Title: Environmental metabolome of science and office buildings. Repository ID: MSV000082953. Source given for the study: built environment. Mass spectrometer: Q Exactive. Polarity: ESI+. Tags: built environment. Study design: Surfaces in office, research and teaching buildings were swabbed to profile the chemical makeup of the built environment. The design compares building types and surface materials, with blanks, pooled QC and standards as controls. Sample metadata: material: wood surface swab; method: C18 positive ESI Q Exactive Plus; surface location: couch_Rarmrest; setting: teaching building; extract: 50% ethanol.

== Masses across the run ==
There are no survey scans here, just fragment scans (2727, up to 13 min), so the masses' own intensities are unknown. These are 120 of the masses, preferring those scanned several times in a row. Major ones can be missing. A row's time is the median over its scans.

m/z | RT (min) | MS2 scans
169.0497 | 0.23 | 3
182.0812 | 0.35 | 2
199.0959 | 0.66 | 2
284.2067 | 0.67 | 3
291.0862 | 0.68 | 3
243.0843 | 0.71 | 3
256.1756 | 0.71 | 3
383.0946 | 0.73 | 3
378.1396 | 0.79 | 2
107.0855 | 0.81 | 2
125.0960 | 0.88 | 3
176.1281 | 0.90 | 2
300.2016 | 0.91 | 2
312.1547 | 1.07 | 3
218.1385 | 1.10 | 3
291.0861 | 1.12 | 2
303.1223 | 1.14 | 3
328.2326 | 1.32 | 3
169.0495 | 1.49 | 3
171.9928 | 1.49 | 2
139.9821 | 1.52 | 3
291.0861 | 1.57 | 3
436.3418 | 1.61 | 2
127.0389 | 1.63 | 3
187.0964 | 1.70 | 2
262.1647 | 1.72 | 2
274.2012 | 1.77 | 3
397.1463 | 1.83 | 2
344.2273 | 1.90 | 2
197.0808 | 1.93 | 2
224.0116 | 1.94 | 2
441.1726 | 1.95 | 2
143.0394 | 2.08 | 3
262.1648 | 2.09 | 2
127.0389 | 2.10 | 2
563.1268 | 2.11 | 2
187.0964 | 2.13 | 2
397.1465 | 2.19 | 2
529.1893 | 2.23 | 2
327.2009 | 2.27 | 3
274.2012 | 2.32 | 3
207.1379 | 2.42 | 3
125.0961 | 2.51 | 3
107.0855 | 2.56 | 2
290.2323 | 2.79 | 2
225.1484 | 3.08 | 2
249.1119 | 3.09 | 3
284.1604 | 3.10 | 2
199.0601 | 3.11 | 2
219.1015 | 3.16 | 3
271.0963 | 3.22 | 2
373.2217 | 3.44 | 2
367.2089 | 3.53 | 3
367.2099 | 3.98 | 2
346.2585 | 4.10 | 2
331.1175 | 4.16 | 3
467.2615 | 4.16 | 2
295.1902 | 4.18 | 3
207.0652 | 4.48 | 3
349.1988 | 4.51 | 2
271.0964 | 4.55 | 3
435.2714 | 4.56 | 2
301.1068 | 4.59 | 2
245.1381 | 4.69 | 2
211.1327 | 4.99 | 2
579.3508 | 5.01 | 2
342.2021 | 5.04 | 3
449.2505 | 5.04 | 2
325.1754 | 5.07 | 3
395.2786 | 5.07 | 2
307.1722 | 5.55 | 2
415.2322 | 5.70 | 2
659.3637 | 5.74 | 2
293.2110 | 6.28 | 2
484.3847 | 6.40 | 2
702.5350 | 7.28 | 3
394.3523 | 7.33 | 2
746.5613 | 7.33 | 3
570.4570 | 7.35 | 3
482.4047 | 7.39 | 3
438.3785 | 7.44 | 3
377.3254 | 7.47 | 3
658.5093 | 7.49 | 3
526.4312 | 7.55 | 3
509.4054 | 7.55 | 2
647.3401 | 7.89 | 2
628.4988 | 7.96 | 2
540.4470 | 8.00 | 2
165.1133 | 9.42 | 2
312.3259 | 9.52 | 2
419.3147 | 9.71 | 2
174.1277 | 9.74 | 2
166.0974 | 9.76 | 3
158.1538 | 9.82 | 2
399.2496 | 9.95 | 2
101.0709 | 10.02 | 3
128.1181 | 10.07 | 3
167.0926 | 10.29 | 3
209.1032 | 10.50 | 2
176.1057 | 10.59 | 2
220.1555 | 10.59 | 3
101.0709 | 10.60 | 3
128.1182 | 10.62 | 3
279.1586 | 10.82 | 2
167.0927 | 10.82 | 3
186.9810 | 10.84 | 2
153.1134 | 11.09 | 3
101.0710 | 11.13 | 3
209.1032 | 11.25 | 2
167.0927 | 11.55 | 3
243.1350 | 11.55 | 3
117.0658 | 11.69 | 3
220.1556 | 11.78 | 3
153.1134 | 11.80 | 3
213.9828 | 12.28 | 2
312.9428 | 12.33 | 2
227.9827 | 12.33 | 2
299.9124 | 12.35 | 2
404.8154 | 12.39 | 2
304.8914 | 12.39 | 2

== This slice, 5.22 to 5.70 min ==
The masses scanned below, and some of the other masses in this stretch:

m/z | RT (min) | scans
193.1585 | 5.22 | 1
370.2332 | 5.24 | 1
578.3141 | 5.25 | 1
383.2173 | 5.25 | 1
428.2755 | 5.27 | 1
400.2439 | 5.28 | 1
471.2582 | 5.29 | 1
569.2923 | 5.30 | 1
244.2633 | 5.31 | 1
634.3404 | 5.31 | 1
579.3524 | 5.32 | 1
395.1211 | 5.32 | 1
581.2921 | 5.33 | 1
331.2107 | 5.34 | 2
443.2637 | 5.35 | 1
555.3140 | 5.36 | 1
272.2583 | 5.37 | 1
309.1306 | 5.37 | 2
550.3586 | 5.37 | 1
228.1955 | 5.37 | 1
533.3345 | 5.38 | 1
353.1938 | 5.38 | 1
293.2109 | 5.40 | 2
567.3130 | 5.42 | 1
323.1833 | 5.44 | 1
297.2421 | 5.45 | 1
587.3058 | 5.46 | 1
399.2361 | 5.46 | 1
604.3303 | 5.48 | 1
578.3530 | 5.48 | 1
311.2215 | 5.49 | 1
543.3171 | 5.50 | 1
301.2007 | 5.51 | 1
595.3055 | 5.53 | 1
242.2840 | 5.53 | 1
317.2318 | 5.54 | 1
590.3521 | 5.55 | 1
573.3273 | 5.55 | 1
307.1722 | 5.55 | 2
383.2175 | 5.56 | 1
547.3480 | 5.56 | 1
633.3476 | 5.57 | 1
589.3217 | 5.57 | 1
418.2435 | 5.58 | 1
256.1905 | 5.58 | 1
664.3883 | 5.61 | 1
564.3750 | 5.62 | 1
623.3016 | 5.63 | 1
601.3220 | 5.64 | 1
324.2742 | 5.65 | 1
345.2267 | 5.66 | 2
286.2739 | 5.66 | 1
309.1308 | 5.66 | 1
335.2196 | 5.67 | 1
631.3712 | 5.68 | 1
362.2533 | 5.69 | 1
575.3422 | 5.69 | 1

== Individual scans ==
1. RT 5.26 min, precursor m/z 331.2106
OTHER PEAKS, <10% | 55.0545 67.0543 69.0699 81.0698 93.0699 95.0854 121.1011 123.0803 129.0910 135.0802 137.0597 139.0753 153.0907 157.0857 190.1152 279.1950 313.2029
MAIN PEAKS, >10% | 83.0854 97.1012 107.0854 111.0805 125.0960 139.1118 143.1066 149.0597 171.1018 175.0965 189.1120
Likely formula C17H30O6 ([M+H]+, ion C17H31O6+). (p = 0.95).
Peak formulas, by exact mass:
- 55.0545 C4H7+
- 67.0543 C5H7+
- 69.0699 C5H9+
- 81.0698 C6H9+
- 83.0854 C6H11+
- 93.0699 C7H9+
- 95.0854 C7H11+
- 97.1012 C7H13+
- 107.0854 C8H11+
- 111.0805 C7H11O+
- 121.1011 C9H13+
- 123.0803 C8H11O+
- 125.0960 C8H13O+
- 129.0910 C7H13O2+
- 135.0802 C9H11O+
- 137.0597 C8H9O2+
- 139.0753 C8H11O2+
- 139.1118 C9H15O+
- 143.1066 C8H15O2+
- 149.0597 C9H9O2+
- 153.0907 C9H13O2+
- 157.0857 C8H13O3+
- 171.1018 C9H15O3+
- 175.0965 C8H15O4+
- 189.1120 C9H17O4+

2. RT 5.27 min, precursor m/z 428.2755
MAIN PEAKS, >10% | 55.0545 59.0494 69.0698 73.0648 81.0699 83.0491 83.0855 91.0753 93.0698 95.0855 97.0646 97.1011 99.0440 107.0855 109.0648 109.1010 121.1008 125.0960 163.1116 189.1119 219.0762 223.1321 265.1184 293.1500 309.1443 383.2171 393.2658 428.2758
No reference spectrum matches. No formula scored well. Neutral losses: C2H7N to 383.2171. By mass alone: 163.1116 C11H15O+, 125.0960 C8H13O+, 121.1008 C9H13+, 109.1010 C8H13+, 109.0648 C7H9O+, 107.0855 C8H11+, 99.0440 C5H7O2+, 97.1011 C7H13+, 97.0646 C6H9O+, 95.0855 C7H11+, 93.0698 C7H9+, 91.0753 C4H11O2+, 83.0855 C6H11+, 83.0491 C5H7O+, 81.0699 C6H9+, 73.0648 C4H9O+, 69.0698 C5H9+, 59.0494 C3H7O+, 55.0545 C4H7+.

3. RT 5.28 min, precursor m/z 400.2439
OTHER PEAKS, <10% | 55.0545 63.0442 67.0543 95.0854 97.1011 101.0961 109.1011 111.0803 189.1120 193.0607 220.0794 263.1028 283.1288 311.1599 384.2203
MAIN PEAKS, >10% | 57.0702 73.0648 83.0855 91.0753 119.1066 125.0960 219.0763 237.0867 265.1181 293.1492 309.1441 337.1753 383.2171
Best ion formula, uncertain: C19H34N3O6+. (p = 0.59).
Peak formulas, by exact mass:
- 55.0545 C4H7+
- 57.0702 C4H9+
- 63.0442 C2H7O2+
- 67.0543 C5H7+
- 73.0648 C4H9O+
- 83.0855 C6H11+
- 91.0753 C4H11O2+
- 97.1011 C7H13+
- 101.0961 C6H13O+
- 109.1011 C8H13+
- 119.1066 C6H15O2+
- 125.0960 C8H13O+
- 189.1120 C9H17O4+
- 193.0607 C9H9N2O3+
- 219.0763 C11H11N2O3+
- 283.1288 C13H19N2O5+
- 311.1599 C15H23N2O5+ (loss of C4H11NO)
- 337.1753 C17H25N2O5+
- 383.2171 C19H31N2O6+ (loss of NH3)

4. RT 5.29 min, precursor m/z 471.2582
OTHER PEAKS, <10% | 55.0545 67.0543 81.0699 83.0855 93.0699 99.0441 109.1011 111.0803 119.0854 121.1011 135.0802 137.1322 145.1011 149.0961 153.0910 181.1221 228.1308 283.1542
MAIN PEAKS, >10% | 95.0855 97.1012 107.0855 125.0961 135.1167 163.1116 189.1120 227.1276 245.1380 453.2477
Best ion formula, uncertain: C24H39O9+. (p = 0.89).
Peak formulas, by exact mass:
- 55.0545 C4H7+
- 67.0543 C5H7+
- 81.0699 C6H9+
- 83.0855 C6H11+
- 93.0699 C7H9+
- 95.0855 C7H11+
- 97.1012 C7H13+
- 99.0441 C5H7O2+
- 107.0855 C8H11+
- 109.1011 C8H13+
- 111.0803 C7H11O+
- 119.0854 C9H11+
- 121.1011 C9H13+
- 125.0961 C8H13O+
- 135.0802 C9H11O+
- 135.1167 C10H15+
- 137.1322 C10H17+
- 145.1011 C11H13+
- 149.0961 C10H13O+
- 153.0910 C9H13O2+
- 163.1116 C11H15O+
- 181.1221 C11H17O2+
- 189.1120 C9H17O4+
- 227.1276 C12H19O4+
- 245.1380 C12H21O5+
- 283.1542 C15H23O5+
- 453.2477 C24H37O8+ (loss of H2O)

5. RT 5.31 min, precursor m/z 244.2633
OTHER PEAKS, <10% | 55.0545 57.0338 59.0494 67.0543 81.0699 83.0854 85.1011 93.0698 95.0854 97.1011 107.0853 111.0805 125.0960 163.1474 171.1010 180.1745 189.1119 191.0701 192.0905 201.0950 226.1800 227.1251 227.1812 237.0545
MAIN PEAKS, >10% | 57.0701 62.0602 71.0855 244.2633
Likely formula C15H33NO ([M+H]+, ion C15H34NO+). (p = 0.97).
Possible structures for C15H33NO [M+H]+ (probability):
- 2-(tridecan-2-ylamino)ethanol, CCCCCCCCCCCC(C)NCCO (23%)
- not listed (77%)
Peak formulas, by exact mass:
- 55.0545 C4H7+
- 57.0338 C3H5O+
- 57.0701 C4H9+
- 59.0494 C3H7O+
- 62.0602 C2H8NO+
- 67.0543 C5H7+
- 71.0855 C5H11+
- 81.0699 C6H9+
- 83.0854 C6H11+
- 85.1011 C6H13+
- 95.0854 C7H11+
- 97.1011 C7H13+
- 244.2633 C15H34NO+ (precursor)

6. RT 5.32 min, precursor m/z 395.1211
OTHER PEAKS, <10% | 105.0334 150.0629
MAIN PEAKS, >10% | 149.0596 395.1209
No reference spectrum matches. Candidate ion formulas, none certain: C19H18F3N2O4+ 0.66; C14H24N2O9P+ 0.16; C19H20N2NaO6+ 0.15. Top candidate: [M+H]+ of C19H17F3N2O4. If C19H18F3N2O4+: fragments: 149.0596 C9H9O2+, 105.0334 C7H5O+.

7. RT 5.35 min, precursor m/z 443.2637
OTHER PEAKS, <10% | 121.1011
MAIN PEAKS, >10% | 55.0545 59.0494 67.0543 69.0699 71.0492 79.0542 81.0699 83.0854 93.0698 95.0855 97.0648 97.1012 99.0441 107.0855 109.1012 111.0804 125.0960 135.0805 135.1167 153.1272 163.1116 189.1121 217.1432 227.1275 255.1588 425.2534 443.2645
Composition C23H39O8+; not identified further. (p = 0.93).
Peak formulas, by exact mass:
- 55.0545 C4H7+
- 59.0494 C3H7O+
- 67.0543 C5H7+
- 69.0699 C5H9+
- 71.0492 C4H7O+
- 79.0542 C6H7+
- 81.0699 C6H9+
- 83.0854 C6H11+
- 93.0698 C7H9+
- 95.0855 C7H11+
- 97.0648 C6H9O+
- 97.1012 C7H13+
- 99.0441 C5H7O2+
- 107.0855 C8H11+
- 109.1012 C8H13+
- 111.0804 C7H11O+
- 121.1011 C9H13+
- 125.0960 C8H13O+
- 135.0805 C9H11O+
- 135.1167 C10H15+
- 153.1272 C10H17O+
- 163.1116 C11H15O+
- 189.1121 C9H17O4+
- 217.1432 C11H21O4+
- 227.1275 C12H19O4+
- 255.1588 C14H23O4+
- 425.2534 C23H37O7+ (loss of H2O)
- 443.2645 C23H39O8+ (precursor)

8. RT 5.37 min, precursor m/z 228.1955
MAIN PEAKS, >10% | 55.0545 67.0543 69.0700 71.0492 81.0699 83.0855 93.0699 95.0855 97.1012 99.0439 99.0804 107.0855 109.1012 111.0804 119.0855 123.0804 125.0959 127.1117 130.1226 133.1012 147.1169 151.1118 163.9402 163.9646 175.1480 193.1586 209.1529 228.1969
Composition C13H26NO2+; not identified further. (p = 1.00). Class: Fatty Acyls.
Peak formulas, by exact mass:
- 55.0545 C4H7+
- 67.0543 C5H7+
- 69.0700 C5H9+
- 71.0492 C4H7O+
- 81.0699 C6H9+
- 83.0855 C6H11+
- 93.0699 C7H9+
- 95.0855 C7H11+
- 97.1012 C7H13+
- 99.0439 C5H7O2+
- 99.0804 C6H11O+
- 107.0855 C8H11+
- 109.1012 C8H13+
- 111.0804 C7H11O+
- 119.0855 C9H11+
- 123.0804 C8H11O+
- 125.0959 C8H13O+
- 127.1117 C8H15O+
- 130.1226 C7H16NO+ (loss of C6H10O)
- 133.1012 C10H13+
- 147.1169 C11H15+
- 151.1118 C10H15O+
- 175.1480 C13H19+ (loss of 2 H2O + NH3)
- 193.1586 C13H21O+ (loss of H2O + NH3)
- 228.1969 C13H26NO2+ (precursor)

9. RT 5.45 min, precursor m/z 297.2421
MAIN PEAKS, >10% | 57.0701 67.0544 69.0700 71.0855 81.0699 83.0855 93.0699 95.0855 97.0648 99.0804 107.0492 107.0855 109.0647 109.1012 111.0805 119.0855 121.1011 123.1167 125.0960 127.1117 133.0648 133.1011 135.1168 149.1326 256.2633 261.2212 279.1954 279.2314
Composition C18H33O3+; not identified further. (p = 1.00).
Peak formulas, by exact mass:
- 57.0701 C4H9+
- 67.0544 C5H7+
- 69.0700 C5H9+
- 71.0855 C5H11+
- 81.0699 C6H9+
- 83.0855 C6H11+
- 93.0699 C7H9+
- 95.0855 C7H11+
- 97.0648 C6H9O+
- 99.0804 C6H11O+
- 107.0492 C7H7O+
- 107.0855 C8H11+
- 109.0647 C7H9O+
- 109.1012 C8H13+
- 111.0805 C7H11O+
- 119.0855 C9H11+
- 121.1011 C9H13+
- 123.1167 C9H15+
- 125.0960 C8H13O+
- 127.1117 C8H15O+
- 133.0648 C9H9O+
- 133.1011 C10H13+
- 135.1168 C10H15+
- 149.1326 C11H17+
- 261.2212 C18H29O+ (loss of 2 H2O)
- 279.2314 C18H31O2+ (loss of H2O)

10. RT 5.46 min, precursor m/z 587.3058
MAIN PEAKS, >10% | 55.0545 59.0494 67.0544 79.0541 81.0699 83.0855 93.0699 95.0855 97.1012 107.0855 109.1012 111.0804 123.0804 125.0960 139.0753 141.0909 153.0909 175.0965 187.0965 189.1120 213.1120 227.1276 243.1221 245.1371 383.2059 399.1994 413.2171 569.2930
Composition C29H47O12+; not identified further. (p = 0.95).
Peak formulas, by exact mass:
- 55.0545 C4H7+
- 59.0494 C3H7O+
- 67.0544 C5H7+
- 79.0541 C6H7+
- 81.0699 C6H9+
- 83.0855 C6H11+
- 93.0699 C7H9+
- 95.0855 C7H11+
- 97.1012 C7H13+
- 107.0855 C8H11+
- 109.1012 C8H13+
- 111.0804 C7H11O+
- 123.0804 C8H11O+
- 125.0960 C8H13O+
- 139.0753 C8H11O2+
- 141.0909 C8H13O2+
- 153.0909 C9H13O2+
- 175.0965 C8H15O4+
- 187.0965 C9H15O4+
- 189.1120 C9H17O4+
- 213.1120 C11H17O4+
- 227.1276 C12H19O4+
- 243.1221 C12H19O5+
- 383.2059 C20H31O7+
- 413.2171 C21H33O8+

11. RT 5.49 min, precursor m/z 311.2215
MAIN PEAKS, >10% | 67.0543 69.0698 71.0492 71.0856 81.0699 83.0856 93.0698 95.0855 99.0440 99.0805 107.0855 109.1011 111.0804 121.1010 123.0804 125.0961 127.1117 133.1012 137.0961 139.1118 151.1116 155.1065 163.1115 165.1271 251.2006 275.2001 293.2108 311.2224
Level 3: related to the [M+H-H2O]+ ion of 8-hydroxy-8-(3-octyloxiran-2-yl)octanoic acid, CCCCCCCCC1OC1C(O)CCCCCCC(=O)O, with +O -H2 (+13.9793 Da). That gives C18H31O4+. Treat the relationship as a lead only.
Peak formulas, by exact mass:
- 67.0543 C5H7+
- 69.0698 C5H9+
- 71.0492 C4H7O+
- 71.0856 C5H11+
- 81.0699 C6H9+
- 83.0856 C6H11+
- 93.0698 C7H9+
- 95.0855 C7H11+
- 99.0440 C5H7O2+
- 99.0805 C6H11O+
- 107.0855 C8H11+
- 109.1011 C8H13+
- 111.0804 C7H11O+
- 121.1010 C9H13+
- 123.0804 C8H11O+
- 125.0961 C8H13O+
- 137.0961 C9H13O+
- 151.1116 C10H15O+
- 155.1065 C9H15O2+
- 163.1115 C11H15O+
- 165.1271 C11H17O+
- 275.2001 C18H27O2+ (loss of 2 H2O)
- 293.2108 C18H29O3+ (loss of H2O)
- 311.2224 C18H31O4+ (precursor)

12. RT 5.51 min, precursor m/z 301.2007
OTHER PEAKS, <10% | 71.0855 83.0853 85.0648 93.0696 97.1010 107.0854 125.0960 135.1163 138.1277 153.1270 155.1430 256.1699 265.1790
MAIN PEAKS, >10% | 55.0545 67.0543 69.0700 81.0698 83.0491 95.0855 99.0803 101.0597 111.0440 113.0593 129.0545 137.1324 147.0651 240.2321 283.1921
Composition C16H29O5+; not identified further. (p = 0.98).
Peak formulas, by exact mass:
- 55.0545 C4H7+
- 67.0543 C5H7+
- 69.0700 C5H9+
- 71.0855 C5H11+
- 81.0698 C6H9+
- 83.0491 C5H7O+
- 83.0853 C6H11+
- 85.0648 C5H9O+
- 93.0696 C7H9+
- 95.0855 C7H11+
- 97.1010 C7H13+
- 99.0803 C6H11O+
- 101.0597 C5H9O2+
- 107.0854 C8H11+
- 111.0440 C6H7O2+
- 113.0593 C6H9O2+
- 125.0960 C8H13O+
- 129.0545 C6H9O3+
- 135.1163 C10H15+
- 137.1324 C10H17+
- 147.0651 C6H11O4+
- 153.1270 C10H17O+
- 155.1430 C10H19O+
- 265.1790 C16H25O3+ (loss of 2 H2O)

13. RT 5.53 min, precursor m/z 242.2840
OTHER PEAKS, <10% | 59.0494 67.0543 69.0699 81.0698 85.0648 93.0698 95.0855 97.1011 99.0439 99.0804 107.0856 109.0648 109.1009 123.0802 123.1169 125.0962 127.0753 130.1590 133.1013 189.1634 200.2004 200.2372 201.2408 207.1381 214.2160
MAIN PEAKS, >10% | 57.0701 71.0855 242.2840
Composition C16H36N+; not identified further. (p = 1.00).
Peak formulas, by exact mass:
- 57.0701 C4H9+
- 69.0699 C5H9+
- 71.0855 C5H11+
- 97.1011 C7H13+
- 130.1590 C8H20N+
- 200.2372 C13H30N+ (loss of C3H6)
- 242.2840 C16H36N+ (precursor)

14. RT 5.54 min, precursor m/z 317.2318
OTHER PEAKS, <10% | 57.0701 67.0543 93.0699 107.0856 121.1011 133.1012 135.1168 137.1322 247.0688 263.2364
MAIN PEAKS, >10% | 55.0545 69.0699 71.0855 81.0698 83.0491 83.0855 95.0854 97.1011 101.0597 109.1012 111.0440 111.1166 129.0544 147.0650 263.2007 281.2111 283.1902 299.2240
Likely formula C17H32O5 ([M+H]+, ion C17H33O5+). (p = 0.97).
Peak formulas, by exact mass:
- 55.0545 C4H7+
- 57.0701 C4H9+
- 67.0543 C5H7+
- 69.0699 C5H9+
- 71.0855 C5H11+
- 81.0698 C6H9+
- 83.0491 C5H7O+
- 83.0855 C6H11+
- 93.0699 C7H9+
- 95.0854 C7H11+
- 97.1011 C7H13+
- 101.0597 C5H9O2+
- 107.0856 C8H11+
- 109.1012 C8H13+
- 111.0440 C6H7O2+
- 111.1166 C8H15+
- 121.1011 C9H13+
- 129.0544 C6H9O3+
- 133.1012 C10H13+
- 135.1168 C10H15+
- 137.1322 C10H17+
- 147.0650 C6H11O4+
- 263.2007 C17H27O2+ (loss of 3 H2O)
- 281.2111 C17H29O3+ (loss of 2 H2O)
- 283.1902 C16H27O4+

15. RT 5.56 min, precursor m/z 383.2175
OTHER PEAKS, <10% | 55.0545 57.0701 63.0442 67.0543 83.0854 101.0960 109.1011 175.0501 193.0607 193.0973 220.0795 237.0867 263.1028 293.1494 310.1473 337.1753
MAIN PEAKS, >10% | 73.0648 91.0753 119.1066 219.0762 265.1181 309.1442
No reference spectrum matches. Candidate ion formulas, none certain: C19H31N2O6+ 0.20. By mass alone: 119.1066 C6H15O2+, 91.0753 C4H11O2+, 73.0648 C4H9O+, 63.0442 C2H7O2+, 57.0701 C4H9+.

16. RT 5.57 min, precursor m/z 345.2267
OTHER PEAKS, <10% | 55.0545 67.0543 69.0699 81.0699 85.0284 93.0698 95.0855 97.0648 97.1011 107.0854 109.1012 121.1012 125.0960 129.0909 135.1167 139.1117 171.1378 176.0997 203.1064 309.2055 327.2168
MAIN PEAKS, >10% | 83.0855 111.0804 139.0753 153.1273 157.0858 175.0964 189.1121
Likely formula C18H32O6 ([M+H]+, ion C18H33O6+). (p = 0.97).
Possible structures for C18H32O6 [M+H]+ (probability):
- O=C(O)CCCCCCCCCOC(=O)CCCCCCC(=O)O (in silico) (10%)
- not listed (90%)
Peak formulas, by exact mass:
- 55.0545 C4H7+
- 69.0699 C5H9+
- 83.0855 C6H11+
- 93.0698 C7H9+
- 95.0855 C7H11+
- 111.0804 C7H11O+
- 121.1012 C9H13+
- 125.0960 C8H13O+
- 129.0909 C7H13O2+
- 135.1167 C10H15+
- 139.0753 C8H11O2+
- 139.1117 C9H15O+
- 153.1273 C10H17O+
- 157.0858 C8H13O3+
- 171.1378 C10H19O2+
- 175.0964 C8H15O4+
- 189.1121 C9H17O4+
- 309.2055 C18H29O4+ (loss of 2 H2O)
- 327.2168 C18H31O5+ (loss of H2O)

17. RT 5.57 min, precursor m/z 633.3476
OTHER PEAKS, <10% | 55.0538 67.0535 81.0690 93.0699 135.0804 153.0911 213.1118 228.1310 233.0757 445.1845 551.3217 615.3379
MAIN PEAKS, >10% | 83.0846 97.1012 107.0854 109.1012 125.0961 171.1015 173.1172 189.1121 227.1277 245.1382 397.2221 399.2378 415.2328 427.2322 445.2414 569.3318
Best ion formula, uncertain: C31H53O13+. Another ion of the same compound would help confirm this. (p = 0.85).
Peak formulas, by exact mass:
- 55.0538 C4H7+
- 67.0535 C5H7+
- 81.0690 C6H9+
- 83.0846 C6H11+
- 93.0699 C7H9+
- 97.1012 C7H13+
- 107.0854 C8H11+
- 109.1012 C8H13+
- 125.0961 C8H13O+
- 135.0804 C9H11O+
- 153.0911 C9H13O2+
- 171.1015 C9H15O3+
- 173.1172 C9H17O3+
- 189.1121 C9H17O4+
- 213.1118 C11H17O4+
- 227.1277 C12H19O4+
- 245.1382 C12H21O5+
- 397.2221 C21H33O7+
- 399.2378 C21H35O7+
- 415.2328 C21H35O8+
- 427.2322 C22H35O8+
- 551.3217 C30H47O9+
- 569.3318 C30H49O10+ (loss of CH2O2 + H2O)
- 615.3379 C31H51O12+ (loss of H2O)

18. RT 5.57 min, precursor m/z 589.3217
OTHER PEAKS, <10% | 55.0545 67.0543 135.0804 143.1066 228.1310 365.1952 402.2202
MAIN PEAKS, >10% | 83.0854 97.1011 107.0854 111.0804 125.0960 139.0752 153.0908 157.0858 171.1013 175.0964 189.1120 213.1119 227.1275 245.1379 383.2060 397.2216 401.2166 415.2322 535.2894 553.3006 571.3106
Composition C29H49O12+; not identified further. (p = 1.00).
Peak formulas, by exact mass:
- 55.0545 C4H7+
- 67.0543 C5H7+
- 83.0854 C6H11+
- 97.1011 C7H13+
- 107.0854 C8H11+
- 111.0804 C7H11O+
- 125.0960 C8H13O+
- 135.0804 C9H11O+
- 139.0752 C8H11O2+
- 143.1066 C8H15O2+
- 153.0908 C9H13O2+
- 157.0858 C8H13O3+
- 171.1013 C9H15O3+
- 175.0964 C8H15O4+
- 189.1120 C9H17O4+
- 213.1119 C11H17O4+
- 227.1275 C12H19O4+
- 245.1379 C12H21O5+
- 365.1952 C20H29O6+
- 383.2060 C20H31O7+
- 397.2216 C21H33O7+
- 401.2166 C20H33O8+
- 415.2322 C21H35O8+
- 535.2894 C29H43O9+ (loss of 3 H2O)
- 553.3006 C29H45O10+ (loss of 2 H2O)
- 571.3106 C29H47O11+ (loss of H2O)

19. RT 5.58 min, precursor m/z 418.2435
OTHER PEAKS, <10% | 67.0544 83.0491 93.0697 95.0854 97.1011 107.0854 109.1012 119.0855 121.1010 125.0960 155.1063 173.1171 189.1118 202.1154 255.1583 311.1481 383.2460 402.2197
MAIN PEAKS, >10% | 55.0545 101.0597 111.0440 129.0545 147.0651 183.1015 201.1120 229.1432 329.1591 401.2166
Composition C20H36NO8+; not identified further. (p = 1.00).
Peak formulas, by exact mass:
- 55.0545 C4H7+
- 101.0597 C5H9O2+
- 109.1012 C8H13+
- 111.0440 C6H7O2+
- 125.0960 C8H13O+
- 129.0545 C6H9O3+
- 147.0651 C6H11O4+
- 183.1015 C10H15O3+
- 201.1120 C10H17O4+
- 229.1432 C12H21O4+
- 255.1583 C14H23O4+
- 329.1591 C16H25O7+ (loss of C4H11NO)
- 401.2166 C20H33O8+ (loss of NH3)

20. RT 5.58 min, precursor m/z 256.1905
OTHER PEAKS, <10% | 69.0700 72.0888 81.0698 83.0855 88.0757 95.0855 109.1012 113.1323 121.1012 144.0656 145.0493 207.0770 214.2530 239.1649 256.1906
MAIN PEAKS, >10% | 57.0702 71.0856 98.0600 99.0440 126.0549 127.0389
Composition C14H26NO3+; not identified further. (p = 1.00).
Peak formulas, by exact mass:
- 57.0702 C4H9+
- 71.0856 C5H11+
- 88.0757 C4H10NO+
- 95.0855 C7H11+
- 98.0600 C5H8NO+
- 99.0440 C5H7O2+
- 113.1323 C8H17+
- 126.0549 C6H8NO2+
- 127.0389 C6H7O3+
- 144.0656 C6H10NO3+
- 256.1906 C14H26NO3+ (precursor)

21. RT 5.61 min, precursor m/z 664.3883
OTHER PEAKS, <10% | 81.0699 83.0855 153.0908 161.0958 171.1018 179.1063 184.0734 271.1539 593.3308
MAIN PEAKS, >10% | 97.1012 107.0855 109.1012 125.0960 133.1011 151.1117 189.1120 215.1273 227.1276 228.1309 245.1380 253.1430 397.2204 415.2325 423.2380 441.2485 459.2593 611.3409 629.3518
Likely formula C32H54O13 ([M+NH4]+, ion C32H58NO13+). (p = 0.99).
Peak formulas, by exact mass:
- 81.0699 C6H9+
- 83.0855 C6H11+
- 97.1012 C7H13+
- 107.0855 C8H11+
- 109.1012 C8H13+
- 125.0960 C8H13O+
- 133.1011 C10H13+
- 151.1117 C10H15O+
- 153.0908 C9H13O2+
- 161.0958 C11H13O+
- 171.1018 C9H15O3+
- 179.1063 C11H15O2+
- 189.1120 C9H17O4+
- 215.1273 C11H19O4+
- 227.1276 C12H19O4+
- 245.1380 C12H21O5+
- 253.1430 C14H21O4+
- 271.1539 C14H23O5+
- 415.2325 C21H35O8+
- 441.2485 C23H37O8+
- 459.2593 C23H39O9+
- 593.3308 C32H49O10+
- 611.3409 C32H51O11+ (loss of 2 H2O + NH3)
- 629.3518 C32H53O12+ (loss of H2O + NH3)

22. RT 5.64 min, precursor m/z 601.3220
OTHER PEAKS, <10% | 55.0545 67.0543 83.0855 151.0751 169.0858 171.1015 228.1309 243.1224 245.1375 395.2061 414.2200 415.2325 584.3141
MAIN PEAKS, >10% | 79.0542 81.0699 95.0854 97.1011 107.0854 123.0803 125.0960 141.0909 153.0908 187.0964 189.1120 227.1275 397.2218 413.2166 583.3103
Likely formula C30H48O12 ([M+H]+, ion C30H49O12+). (p = 0.93).
Peak formulas, by exact mass:
- 55.0545 C4H7+
- 67.0543 C5H7+
- 79.0542 C6H7+
- 81.0699 C6H9+
- 83.0855 C6H11+
- 95.0854 C7H11+
- 97.1011 C7H13+
- 107.0854 C8H11+
- 123.0803 C8H11O+
- 125.0960 C8H13O+
- 141.0909 C8H13O2+
- 151.0751 C9H11O2+
- 153.0908 C9H13O2+
- 169.0858 C9H13O3+
- 171.1015 C9H15O3+
- 187.0964 C9H15O4+
- 189.1120 C9H17O4+
- 227.1275 C12H19O4+
- 243.1224 C12H19O5+
- 245.1375 C12H21O5+
- 395.2061 C21H31O7+
- 397.2218 C21H33O7+
- 413.2166 C21H33O8+
- 415.2325 C21H35O8+
- 583.3103 C30H47O11+ (loss of H2O)

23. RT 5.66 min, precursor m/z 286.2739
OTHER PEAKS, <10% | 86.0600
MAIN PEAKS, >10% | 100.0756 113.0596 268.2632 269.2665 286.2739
Likely formula C17H35NO2 ([M+H]+, ion C17H36NO2+). (p = 0.93).
Peak formulas, by exact mass:
- 86.0600 C4H8NO+
- 100.0756 C5H10NO+
- 113.0596 C6H9O2+
- 268.2632 C17H34NO+ (loss of H2O)
- 286.2739 C17H36NO2+ (precursor)

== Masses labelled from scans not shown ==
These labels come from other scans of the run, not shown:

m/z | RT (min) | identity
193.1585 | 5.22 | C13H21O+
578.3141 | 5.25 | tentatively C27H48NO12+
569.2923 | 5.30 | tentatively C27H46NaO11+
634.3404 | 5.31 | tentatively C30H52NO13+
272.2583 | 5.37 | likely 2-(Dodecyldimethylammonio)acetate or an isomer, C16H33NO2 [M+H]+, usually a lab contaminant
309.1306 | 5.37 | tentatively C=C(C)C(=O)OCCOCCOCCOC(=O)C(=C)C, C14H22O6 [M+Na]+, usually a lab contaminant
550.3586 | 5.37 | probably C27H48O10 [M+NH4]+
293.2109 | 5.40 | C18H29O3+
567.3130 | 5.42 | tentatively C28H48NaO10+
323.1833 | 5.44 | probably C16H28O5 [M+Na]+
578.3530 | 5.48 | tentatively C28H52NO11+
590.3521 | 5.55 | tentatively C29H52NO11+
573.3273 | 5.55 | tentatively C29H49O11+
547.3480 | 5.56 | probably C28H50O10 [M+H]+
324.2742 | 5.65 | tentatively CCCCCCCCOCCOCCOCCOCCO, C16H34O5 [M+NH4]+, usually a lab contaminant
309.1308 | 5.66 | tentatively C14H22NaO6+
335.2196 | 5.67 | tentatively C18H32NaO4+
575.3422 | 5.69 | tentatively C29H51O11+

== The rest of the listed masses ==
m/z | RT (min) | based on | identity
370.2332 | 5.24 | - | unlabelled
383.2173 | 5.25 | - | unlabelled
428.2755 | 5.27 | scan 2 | unlabelled
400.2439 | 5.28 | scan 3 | tentatively C19H34N3O6+
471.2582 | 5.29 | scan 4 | tentatively C24H39O9+
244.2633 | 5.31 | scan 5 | probably C15H33NO [M+H]+
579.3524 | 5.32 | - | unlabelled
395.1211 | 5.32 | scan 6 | unlabelled
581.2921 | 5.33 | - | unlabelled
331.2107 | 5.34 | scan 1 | probably C17H30O6 [M+H]+
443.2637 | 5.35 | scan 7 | C23H39O8+
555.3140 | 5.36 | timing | probably [M+Na]+ of the molecule that gives 550.3586 (C27H48O10)
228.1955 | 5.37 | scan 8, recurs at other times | C13H26NO2+ (perhaps background, or a peak's tail)
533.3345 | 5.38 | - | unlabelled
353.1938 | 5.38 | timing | probably [M+Na]+ of the molecule that gives 331.2107 (C17H30O6)
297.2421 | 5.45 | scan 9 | C18H33O3+
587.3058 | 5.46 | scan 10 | C29H47O12+
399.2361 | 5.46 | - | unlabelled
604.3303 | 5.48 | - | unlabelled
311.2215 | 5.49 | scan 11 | C18H31O4+
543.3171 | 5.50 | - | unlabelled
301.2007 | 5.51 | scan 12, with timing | probably [M+H]+ of the molecule that gives 323.1833 (C16H28O5)
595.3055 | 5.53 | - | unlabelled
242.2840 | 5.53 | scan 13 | C16H36N+
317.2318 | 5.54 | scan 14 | probably C17H32O5 [M+H]+
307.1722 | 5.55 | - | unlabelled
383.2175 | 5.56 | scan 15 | unlabelled
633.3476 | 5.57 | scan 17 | tentatively C31H53O13+
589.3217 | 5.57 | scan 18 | C29H49O12+
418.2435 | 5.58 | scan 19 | C20H36NO8+
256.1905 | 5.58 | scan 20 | C14H26NO3+
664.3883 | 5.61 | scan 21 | probably C32H54O13 [M+NH4]+
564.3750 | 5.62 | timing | probably [M+NH4]+ of the molecule that gives 547.3480 (C28H50O10)
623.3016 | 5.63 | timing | probably [M+Na]+ of the molecule that gives 601.3220 (C30H48O12)
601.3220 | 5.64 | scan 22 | probably C30H48O12 [M+H]+
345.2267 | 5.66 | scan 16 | probably C18H32O6 [M+H]+
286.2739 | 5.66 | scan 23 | probably C17H35NO2 [M+H]+
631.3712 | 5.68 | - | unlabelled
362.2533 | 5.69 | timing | probably [M+NH4]+ of the molecule that gives 345.2267 (C18H32O6)

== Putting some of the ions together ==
- At 5.34 min, 2 masses probably come from one molecule, C17H30O6: 331.2107 [M+H]+ and 353.1938 [M+Na]+.
- At 5.37 min, 2 masses probably come from one molecule, C27H48O10: 550.3586 [M+NH4]+ and 555.3140 [M+Na]+.
- At 5.44 min, 2 masses probably come from one molecule, C16H28O5: 323.1833 [M+Na]+ and 301.2007 [M+H]+.
- At 5.56 min, 2 masses probably come from one molecule, C28H50O10: 547.3480 [M+H]+ and 564.3750 [M+NH4]+.
- At 5.64 min, 2 masses probably come from one molecule, C30H48O12: 601.3220 [M+H]+ and 623.3016 [M+Na]+.
- At 5.66 min, 2 masses probably come from one molecule, C18H32O6: 345.2267 [M+H]+ and 362.2533 [M+NH4]+.